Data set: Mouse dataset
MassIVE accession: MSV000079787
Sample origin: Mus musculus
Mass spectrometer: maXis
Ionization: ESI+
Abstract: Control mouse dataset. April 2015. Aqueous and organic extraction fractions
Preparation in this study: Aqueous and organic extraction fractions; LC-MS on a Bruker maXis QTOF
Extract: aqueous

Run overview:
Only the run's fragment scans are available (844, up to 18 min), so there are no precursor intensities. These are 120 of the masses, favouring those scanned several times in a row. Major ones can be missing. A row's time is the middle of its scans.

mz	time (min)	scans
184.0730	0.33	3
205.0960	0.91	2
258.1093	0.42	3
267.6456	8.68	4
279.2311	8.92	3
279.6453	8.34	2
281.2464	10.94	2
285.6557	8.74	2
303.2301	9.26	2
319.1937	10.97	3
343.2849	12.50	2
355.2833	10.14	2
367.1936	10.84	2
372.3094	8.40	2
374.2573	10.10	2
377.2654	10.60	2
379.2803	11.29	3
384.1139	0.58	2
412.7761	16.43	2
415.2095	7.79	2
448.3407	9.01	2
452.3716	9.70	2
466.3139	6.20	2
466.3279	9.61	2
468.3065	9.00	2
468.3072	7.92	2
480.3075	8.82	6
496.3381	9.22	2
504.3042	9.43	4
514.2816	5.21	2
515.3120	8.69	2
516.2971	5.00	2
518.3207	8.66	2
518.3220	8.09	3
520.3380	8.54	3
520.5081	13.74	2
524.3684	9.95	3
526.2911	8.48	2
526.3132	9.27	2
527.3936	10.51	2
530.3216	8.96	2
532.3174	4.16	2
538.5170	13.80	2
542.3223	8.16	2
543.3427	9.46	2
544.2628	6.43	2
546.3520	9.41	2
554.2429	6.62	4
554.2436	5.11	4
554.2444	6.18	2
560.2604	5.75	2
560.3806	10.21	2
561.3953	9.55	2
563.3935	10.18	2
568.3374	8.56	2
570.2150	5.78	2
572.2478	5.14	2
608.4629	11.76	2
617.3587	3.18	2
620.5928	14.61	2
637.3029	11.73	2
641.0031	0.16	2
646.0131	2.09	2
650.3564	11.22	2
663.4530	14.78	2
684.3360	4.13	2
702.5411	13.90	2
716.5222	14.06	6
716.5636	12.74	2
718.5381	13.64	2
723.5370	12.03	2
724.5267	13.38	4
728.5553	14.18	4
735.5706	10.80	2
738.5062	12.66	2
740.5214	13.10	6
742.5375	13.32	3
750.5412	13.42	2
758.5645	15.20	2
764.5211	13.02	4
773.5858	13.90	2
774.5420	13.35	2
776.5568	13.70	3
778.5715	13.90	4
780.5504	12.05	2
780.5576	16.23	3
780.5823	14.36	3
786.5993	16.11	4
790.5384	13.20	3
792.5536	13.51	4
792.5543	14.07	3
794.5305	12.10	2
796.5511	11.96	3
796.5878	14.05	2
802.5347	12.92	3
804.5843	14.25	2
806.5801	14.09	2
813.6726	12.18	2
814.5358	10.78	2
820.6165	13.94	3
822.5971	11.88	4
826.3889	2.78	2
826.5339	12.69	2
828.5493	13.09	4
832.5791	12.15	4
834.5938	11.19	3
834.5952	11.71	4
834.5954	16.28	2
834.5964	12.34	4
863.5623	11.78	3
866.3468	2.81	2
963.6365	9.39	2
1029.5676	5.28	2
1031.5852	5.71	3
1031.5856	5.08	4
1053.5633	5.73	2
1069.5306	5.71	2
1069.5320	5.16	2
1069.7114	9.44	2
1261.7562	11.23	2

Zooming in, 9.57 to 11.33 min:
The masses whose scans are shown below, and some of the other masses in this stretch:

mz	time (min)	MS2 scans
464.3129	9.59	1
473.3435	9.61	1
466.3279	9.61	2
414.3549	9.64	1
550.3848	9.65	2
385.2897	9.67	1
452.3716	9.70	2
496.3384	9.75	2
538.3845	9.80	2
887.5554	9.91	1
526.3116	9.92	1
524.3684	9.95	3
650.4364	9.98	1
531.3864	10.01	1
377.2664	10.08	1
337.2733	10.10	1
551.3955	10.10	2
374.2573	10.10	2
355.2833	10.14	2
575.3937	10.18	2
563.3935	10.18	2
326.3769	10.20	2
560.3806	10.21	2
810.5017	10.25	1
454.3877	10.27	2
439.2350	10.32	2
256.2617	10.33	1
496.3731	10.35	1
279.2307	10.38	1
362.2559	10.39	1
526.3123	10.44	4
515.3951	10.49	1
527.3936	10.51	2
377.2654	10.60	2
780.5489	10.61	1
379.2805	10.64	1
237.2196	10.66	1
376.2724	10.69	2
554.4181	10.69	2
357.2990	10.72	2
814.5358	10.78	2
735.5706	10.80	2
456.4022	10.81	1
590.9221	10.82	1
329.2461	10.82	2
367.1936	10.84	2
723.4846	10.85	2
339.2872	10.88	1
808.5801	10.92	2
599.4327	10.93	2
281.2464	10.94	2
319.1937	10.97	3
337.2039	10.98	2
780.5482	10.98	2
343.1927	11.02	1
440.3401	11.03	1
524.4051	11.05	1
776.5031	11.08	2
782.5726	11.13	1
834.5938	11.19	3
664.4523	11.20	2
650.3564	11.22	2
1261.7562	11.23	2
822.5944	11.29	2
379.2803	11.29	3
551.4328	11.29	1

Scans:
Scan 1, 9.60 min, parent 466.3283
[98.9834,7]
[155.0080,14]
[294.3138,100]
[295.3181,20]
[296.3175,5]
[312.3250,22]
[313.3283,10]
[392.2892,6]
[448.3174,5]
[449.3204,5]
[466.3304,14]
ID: A weak lead: LPE O-18:1, C23H48NO6P, [M+H]+. A better scan would help confirm this. Estimated probability 0.67.
Peaks: 466.3304 C23H49NO6P+ precursor | 448.3174 C23H47NO5P+ (H2O lost) | 392.2892 C20H43NO4P+ (C3H6O2 lost) | 312.3250 C20H42NO+ | 294.3138 C20H40N+ | 98.9834 H4O4P+

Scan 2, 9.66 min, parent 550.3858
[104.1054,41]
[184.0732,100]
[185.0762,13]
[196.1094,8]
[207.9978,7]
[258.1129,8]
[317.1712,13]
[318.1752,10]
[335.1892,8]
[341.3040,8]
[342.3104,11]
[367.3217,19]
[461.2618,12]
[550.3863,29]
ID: LPC 20:1, C28H56NO7P, [M+H]+; lysophosphatidylcholine by its class-specific fragments. Double-bond position and branching are not determined.
Peaks: 550.3863 C28H57NO7P+ precursor | 367.3217 C26H41N+• | 341.3040 C21H41O3+ | 317.1712 C12H30O7P+ | 196.1094 C7H19NO3P+

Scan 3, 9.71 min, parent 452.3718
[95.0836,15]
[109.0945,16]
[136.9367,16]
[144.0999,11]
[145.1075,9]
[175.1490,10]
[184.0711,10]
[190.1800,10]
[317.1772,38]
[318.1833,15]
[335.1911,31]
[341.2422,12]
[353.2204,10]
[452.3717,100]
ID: Tentative composition C27H50NO4+. A better scan would help confirm this. Much of the strong signal is not assigned to this ion.

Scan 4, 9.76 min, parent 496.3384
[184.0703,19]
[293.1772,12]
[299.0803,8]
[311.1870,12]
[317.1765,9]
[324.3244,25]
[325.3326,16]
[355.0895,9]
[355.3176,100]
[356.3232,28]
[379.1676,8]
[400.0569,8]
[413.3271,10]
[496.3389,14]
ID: Tentative composition C24H51NO7P+. Estimated probability 0.83.
Peaks: 496.3389 C24H51NO7P+ precursor | 355.3176 C22H43O3+ | 324.3244 C21H42NO+

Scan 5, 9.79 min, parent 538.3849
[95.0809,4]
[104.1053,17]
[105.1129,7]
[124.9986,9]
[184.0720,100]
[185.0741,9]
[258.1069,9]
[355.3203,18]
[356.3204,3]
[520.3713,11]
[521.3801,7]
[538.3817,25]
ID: [M+H]+ of LPC 19:0, C27H56NO7P (rule-based lipid annotation).
Peaks: 538.3817 C27H57NO7P+ precursor | 520.3713 C27H55NO6P+ (H2O lost) | 355.3203 C22H43O3+ | 124.9986 C2H6O4P+

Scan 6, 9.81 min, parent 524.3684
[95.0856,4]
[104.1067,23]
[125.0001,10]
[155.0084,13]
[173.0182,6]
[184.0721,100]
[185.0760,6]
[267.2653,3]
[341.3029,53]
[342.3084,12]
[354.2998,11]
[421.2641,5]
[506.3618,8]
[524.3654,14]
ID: Fragments are those of a lysophosphatidylcholine. Mass fits LPC 18:0, C26H54NO7P, as [M+H]+.
Peaks: 524.3654 C26H55NO7P+ precursor | 506.3618 C26H53NO6P+ (H2O lost) | 354.2998 C21H40NO3+ | 341.3029 C21H41O3+ | 125.0001 C2H6O4P+ | 104.1067 C5H14NO+

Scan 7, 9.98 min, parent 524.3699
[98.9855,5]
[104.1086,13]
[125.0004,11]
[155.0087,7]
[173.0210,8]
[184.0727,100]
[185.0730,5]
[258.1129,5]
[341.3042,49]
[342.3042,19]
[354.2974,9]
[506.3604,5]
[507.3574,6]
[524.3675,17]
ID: The ion is C26H55NO7P+. Estimated probability 1.00.
Peaks: 524.3675 C26H55NO7P+ precursor | 506.3604 C26H53NO6P+ (H2O lost) | 354.2974 C21H40NO3+ | 341.3042 C21H41O3+ | 173.0210 C3H10O6P+ | 155.0087 C3H8O5P+ | 125.0004 C2H6O4P+

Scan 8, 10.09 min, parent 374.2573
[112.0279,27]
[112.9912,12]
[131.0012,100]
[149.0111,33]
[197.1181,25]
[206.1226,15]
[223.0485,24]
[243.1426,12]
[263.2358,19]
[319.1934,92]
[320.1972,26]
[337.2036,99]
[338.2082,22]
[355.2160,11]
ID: No confident match or formula.

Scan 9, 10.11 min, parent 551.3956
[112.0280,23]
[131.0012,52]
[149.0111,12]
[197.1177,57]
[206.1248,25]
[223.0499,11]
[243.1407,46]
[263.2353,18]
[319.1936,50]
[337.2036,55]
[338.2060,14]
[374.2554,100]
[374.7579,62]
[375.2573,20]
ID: Not annotated.

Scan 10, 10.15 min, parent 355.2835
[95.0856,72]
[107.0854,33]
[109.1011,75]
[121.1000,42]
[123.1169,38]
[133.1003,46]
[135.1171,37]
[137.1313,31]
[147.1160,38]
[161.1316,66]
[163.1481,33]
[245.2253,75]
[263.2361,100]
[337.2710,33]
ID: C21H39O4+; most likely C21H38O4 as [M+H]+. No structure assigned. Estimated probability 0.92.
Peaks: 337.2710 C21H37O3+ (H2O lost) | 263.2361 C18H31O+ (C3H8O3 lost) | 245.2253 C18H29+ | 163.1481 C12H19+ | 161.1316 C12H17+ | 147.1160 C11H15+ | 137.1313 C10H17+ | 135.1171 C10H15+ | 133.1003 C10H13+ | 123.1169 C9H15+ | 121.1000 C9H13+ | 109.1011 C8H13+ | 107.0854 C8H11+ | 95.0856 C7H11+

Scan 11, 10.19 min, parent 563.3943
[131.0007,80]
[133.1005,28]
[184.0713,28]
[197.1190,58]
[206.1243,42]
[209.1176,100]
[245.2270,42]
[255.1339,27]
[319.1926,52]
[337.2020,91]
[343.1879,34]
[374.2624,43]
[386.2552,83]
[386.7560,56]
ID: Small ions: 133.1005 C10H13+.

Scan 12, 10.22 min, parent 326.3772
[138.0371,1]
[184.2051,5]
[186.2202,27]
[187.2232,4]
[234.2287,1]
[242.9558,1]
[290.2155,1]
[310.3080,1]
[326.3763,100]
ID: [M]+ of C22H48N; a weak lead is Didecyl-dimethylammonium, CCCCCCCCCC[N+](C)(C)CCCCCCCCCC or something close to it. Estimated probability 0.58. Likely class: Organonitrogen compounds.
Peaks: 326.3763 C22H48N+ precursor | 186.2202 C12H28N+ | 184.2051 C12H26N+

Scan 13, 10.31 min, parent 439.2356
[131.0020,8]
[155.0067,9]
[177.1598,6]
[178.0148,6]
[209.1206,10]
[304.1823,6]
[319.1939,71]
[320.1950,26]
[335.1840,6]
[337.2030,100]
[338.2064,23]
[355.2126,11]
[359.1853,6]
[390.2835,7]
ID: Ranked ion formulas (unconfirmed): C21H35N4O4S+ 0.11.

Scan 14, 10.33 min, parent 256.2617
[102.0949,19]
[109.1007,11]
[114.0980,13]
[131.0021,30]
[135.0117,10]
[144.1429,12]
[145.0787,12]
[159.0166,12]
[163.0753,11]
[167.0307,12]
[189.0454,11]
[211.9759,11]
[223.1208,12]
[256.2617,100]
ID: No confident match or formula.

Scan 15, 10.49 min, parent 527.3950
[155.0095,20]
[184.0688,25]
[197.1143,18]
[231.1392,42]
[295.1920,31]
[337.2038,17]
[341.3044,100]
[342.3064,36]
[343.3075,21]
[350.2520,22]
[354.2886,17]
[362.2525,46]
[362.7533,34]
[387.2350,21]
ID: Unassigned.

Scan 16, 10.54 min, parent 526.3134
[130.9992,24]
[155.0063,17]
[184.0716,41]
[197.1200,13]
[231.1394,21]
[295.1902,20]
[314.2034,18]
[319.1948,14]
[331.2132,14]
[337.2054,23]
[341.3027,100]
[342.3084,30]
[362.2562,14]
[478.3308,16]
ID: A weak lead: LPS 18:0, C24H48NO9P, [M+H]+. Estimated probability 0.59.
Peaks: 341.3027 C21H41O3+ | 197.1200 C14H15N+•

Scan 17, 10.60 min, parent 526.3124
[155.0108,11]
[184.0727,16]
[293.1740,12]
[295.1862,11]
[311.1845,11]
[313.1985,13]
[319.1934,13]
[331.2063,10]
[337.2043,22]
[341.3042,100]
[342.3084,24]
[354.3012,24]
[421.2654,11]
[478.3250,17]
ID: Probably LPS 18:0, C24H48NO9P, as [M+H]+. Estimated probability 0.76.
Peaks: 354.3012 C21H40NO3+ | 341.3042 C21H41O3+ | 313.1985 C17H29O5+

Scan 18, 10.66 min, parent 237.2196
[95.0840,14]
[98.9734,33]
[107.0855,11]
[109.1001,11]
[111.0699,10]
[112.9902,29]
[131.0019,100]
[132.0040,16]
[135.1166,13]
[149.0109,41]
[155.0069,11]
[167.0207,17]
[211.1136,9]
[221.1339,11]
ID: Small ions: 135.1166 C10H15+, 109.1001 C8H13+, 107.0855 C8H11+.

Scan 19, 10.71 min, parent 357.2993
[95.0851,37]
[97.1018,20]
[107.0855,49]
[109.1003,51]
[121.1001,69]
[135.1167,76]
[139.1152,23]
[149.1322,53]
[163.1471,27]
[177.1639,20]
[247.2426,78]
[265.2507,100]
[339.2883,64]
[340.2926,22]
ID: C21H41O4+; most likely C21H40O4 as [M+H]+. No structure assigned. Estimated probability 0.95. Likely class: Glycerolipids.
Peaks: 339.2883 C21H39O3+ (H2O lost) | 265.2507 C18H33O+ (C3H8O3 lost) | 247.2426 C18H31+ | 177.1639 C13H21+ | 163.1471 C12H19+ | 149.1322 C11H17+ | 135.1167 C10H15+ | 121.1001 C9H13+ | 109.1003 C8H13+ | 107.0855 C8H11+ | 97.1018 C7H13+ | 95.0851 C7H11+

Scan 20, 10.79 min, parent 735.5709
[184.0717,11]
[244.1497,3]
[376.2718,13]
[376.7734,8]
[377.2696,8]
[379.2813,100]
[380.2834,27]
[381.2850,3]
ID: The ion is C42H80NaO8+. Estimated probability 0.95.
Peaks: 377.2696 C23H37O4+

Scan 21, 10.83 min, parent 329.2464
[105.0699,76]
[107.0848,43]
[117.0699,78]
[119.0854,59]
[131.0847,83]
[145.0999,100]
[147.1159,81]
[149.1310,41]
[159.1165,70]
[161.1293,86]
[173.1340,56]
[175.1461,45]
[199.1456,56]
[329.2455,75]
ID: The ion is C22H33O2+. Estimated probability 1.00.
Peaks: 329.2455 C22H33O2+ precursor | 159.1165 C12H15+ | 149.1310 C11H17+ | 147.1159 C11H15+ | 145.0999 C11H13+ | 131.0847 C10H11+ | 119.0854 C9H11+ | 117.0699 C9H9+ | 107.0848 C8H11+ | 105.0699 C8H9+

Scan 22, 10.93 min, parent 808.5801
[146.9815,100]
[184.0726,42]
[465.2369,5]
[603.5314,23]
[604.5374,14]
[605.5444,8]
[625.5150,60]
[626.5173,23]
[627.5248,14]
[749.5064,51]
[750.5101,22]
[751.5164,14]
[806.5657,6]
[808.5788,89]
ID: The ion is C44H84NNaO8P+. Estimated probability 0.95. Likely class: Glycerophospholipids.
Peaks: 808.5788 C44H84NNaO8P+ precursor | 749.5064 C41H75NaO8P+ (C3H9N lost) | 465.2369 C23H39NaO6P+ | 146.9815 C2H5NaO4P+

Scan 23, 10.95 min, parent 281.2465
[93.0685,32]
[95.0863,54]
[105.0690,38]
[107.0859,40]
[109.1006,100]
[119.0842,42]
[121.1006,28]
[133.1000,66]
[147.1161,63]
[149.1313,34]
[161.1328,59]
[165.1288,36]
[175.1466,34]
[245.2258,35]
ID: C18H33O2+; most likely C18H32O2 as [M+H]+. No structure assigned. Estimated probability 0.80.
Peaks: 245.2258 C18H29+ (2 H2O lost) | 149.1313 C11H17+ | 147.1161 C11H15+ | 133.1000 C10H13+ | 121.1006 C9H13+ | 119.0842 C9H11+ | 109.1006 C8H13+ | 107.0859 C8H11+ | 105.0690 C8H9+ | 93.0685 C7H9+

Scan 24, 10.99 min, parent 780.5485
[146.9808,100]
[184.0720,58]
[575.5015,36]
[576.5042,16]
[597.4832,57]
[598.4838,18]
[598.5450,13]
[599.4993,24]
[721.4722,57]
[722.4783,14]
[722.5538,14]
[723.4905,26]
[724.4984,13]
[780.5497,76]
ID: Tentative composition C44H79NO8P+. Estimated probability 0.58. Likely class: Glycerophospholipids.
Peaks: 780.5497 C44H79NO8P+ precursor | 724.4984 C41H73O8P+• | 723.4905 C41H72O8P+ (C3H7N lost) | 599.4993 C39H67O4+ | 575.5015 C37H67O4+

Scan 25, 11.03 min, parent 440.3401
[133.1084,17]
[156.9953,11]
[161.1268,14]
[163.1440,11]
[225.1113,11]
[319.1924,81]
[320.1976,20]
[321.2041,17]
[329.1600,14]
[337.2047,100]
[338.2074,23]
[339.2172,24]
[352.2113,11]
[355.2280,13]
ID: Unassigned.

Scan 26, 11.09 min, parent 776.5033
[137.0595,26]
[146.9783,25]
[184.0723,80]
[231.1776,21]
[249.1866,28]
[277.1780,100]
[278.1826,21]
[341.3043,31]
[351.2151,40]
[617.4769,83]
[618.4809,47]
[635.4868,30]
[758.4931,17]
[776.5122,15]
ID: Tentative composition C40H75NO11P+. Estimated probability 0.79.
Peaks: 776.5122 C40H75NO11P+ precursor | 758.4931 C40H73NO10P+ (H2O lost) | 635.4868 C38H67O7+ | 618.4809 C34H69NO6P+ | 617.4769 C38H65O6+ | 351.2151 C20H31O5+ | 341.3043 C21H41O3+ | 277.1780 C17H25O3+ | 146.9783 C3HNO6+• | 137.0595 C8H9O2+

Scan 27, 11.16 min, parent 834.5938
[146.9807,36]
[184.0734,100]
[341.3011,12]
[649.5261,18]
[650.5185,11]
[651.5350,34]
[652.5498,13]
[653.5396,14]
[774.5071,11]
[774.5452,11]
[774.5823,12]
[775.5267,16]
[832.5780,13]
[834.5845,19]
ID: A weak lead: PC 40:6, C48H84NO8P, [M+H]+. Estimated probability 0.56.
Peaks: 775.5267 C45H76O8P+ (C3H9N lost) | 774.5452 C45H77NO7P+ (C3H8O lost) | 649.5261 C40H74O4P+

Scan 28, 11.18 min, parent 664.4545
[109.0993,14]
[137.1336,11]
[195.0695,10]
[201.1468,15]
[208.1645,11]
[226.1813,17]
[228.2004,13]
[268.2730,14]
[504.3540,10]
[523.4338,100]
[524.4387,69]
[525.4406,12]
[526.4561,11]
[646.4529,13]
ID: A weak lead: PS O-28:1, C34H66NO9P, [M+H]+. Estimated probability 0.56.
Peaks: 524.4387 C28H63NO5P+ | 523.4338 C32H59O5+ | 201.1468 C11H21O3+

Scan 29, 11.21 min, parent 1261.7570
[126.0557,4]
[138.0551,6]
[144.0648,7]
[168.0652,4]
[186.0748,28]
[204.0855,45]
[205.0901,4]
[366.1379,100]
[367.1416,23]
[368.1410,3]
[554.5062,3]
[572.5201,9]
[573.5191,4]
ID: Small ions: 144.0648 C6H10NO3+, 138.0551 C7H8NO2+.

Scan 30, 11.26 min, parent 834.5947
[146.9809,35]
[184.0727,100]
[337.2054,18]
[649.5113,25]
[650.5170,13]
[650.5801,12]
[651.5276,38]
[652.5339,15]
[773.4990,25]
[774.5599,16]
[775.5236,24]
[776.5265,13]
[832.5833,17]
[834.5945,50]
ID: A weak lead: PC 40:6, C48H84NO8P, [M+H]+. A better scan would help confirm this. Estimated probability 0.58.
Peaks: 834.5945 C48H85NO8P+ precursor | 775.5236 C45H76O8P+ (C3H9N lost) | 649.5113 C36H74O7P+

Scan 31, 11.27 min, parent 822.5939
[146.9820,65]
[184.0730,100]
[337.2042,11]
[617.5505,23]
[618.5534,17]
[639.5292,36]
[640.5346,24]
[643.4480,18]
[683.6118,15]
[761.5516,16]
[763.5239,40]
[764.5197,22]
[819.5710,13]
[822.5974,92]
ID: Tentative composition C45H86NNaO8P+. A better scan would help confirm this. Estimated probability 0.75.
Peaks: 822.5974 C45H86NNaO8P+ precursor | 764.5197 C41H76NNaO8P+ (C4H10 lost) | 763.5239 C42H77NaO8P+ (C3H9N lost) | 640.5346 C36H76NNaO4P+ | 146.9820 C2H5NaO4P+

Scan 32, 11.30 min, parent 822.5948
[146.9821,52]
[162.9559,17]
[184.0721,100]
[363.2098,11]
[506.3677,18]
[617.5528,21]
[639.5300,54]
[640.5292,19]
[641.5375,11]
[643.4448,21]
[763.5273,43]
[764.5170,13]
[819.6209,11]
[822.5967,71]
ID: Tentative composition C45H86NNaO8P+. Estimated probability 0.76. Likely class: Glycerophospholipids.
Peaks: 822.5967 C45H86NNaO8P+ precursor | 764.5170 C41H76NNaO8P+ (C4H10 lost) | 146.9821 C2H5NaO4P+

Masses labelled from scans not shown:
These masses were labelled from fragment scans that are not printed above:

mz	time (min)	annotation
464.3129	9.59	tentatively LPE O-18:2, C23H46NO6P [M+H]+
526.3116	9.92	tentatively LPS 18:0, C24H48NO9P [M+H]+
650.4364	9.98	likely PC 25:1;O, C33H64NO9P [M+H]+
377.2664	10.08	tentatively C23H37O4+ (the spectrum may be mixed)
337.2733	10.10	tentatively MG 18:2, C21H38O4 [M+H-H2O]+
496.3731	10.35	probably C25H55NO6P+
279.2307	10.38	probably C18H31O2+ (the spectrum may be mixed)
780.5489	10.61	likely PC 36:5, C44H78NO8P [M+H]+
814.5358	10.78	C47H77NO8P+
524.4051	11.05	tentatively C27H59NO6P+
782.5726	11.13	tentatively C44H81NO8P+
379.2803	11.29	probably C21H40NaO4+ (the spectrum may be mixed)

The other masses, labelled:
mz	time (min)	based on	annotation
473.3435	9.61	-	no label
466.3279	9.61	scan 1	tentatively LPE O-18:1, C23H48NO6P [M+H]+
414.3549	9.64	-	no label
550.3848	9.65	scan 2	LPC 20:1, C28H56NO7P [M+H]+
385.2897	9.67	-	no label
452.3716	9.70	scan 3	tentatively C27H50NO4+ (the spectrum may be mixed)
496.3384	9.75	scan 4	tentatively C24H51NO7P+
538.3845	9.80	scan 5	LPC 19:0, C27H56NO7P [M+H]+
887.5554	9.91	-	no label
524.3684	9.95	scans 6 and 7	LPC 18:0, C26H54NO7P [M+H]+
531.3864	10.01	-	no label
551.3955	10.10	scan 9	no label
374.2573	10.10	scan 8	no label
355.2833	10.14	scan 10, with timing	probably [M+H]+ of the molecule that gives 337.2733 (tentatively MG 18:2)
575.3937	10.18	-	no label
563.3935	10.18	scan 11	no label
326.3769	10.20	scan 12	tentatively Didecyl-dimethylammonium or an isomer, C22H48N [M]+, usually a lab contaminant
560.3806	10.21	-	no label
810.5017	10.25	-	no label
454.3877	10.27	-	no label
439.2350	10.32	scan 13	no label
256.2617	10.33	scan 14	no label
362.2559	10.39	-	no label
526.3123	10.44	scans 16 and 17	likely LPS 18:0, C24H48NO9P [M+H]+
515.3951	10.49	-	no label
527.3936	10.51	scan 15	no label
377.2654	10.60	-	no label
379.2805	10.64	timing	probably [M+Na]+ of the molecule that gives 357.2990 (C21H40O4)
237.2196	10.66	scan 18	no label
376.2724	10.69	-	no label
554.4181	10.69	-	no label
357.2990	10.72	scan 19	probably C21H40O4 [M+H]+
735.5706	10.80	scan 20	C42H80NaO8+
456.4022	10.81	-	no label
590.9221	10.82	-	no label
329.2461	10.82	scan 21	C22H33O2+
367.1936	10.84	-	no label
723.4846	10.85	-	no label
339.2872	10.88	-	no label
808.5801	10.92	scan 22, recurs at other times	C44H84NNaO8P+ (perhaps background, or a peak's tail)
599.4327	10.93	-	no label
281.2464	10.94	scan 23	probably C18H32O2 [M+H]+
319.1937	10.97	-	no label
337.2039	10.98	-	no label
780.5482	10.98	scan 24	tentatively C44H79NO8P+
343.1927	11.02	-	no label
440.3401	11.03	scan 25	no label
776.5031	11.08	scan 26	tentatively C40H75NO11P+
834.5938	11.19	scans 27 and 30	tentatively PC 40:6, C48H84NO8P [M+H]+
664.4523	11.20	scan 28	tentatively PS O-28:1, C34H66NO9P [M+H]+
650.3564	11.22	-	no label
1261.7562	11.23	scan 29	no label
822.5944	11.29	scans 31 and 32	tentatively C45H86NNaO8P+
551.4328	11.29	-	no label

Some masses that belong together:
- At 10.10 min, 2 masses probably come from one molecule, tentatively MG 18:2 (C21H38O4): 337.2733 [M+H-H2O]+ and 355.2833 [M+H]+.
- At 10.72 min, 2 masses probably come from one molecule, C21H40O4: 357.2990 [M+H]+ and 379.2805 [M+Na]+.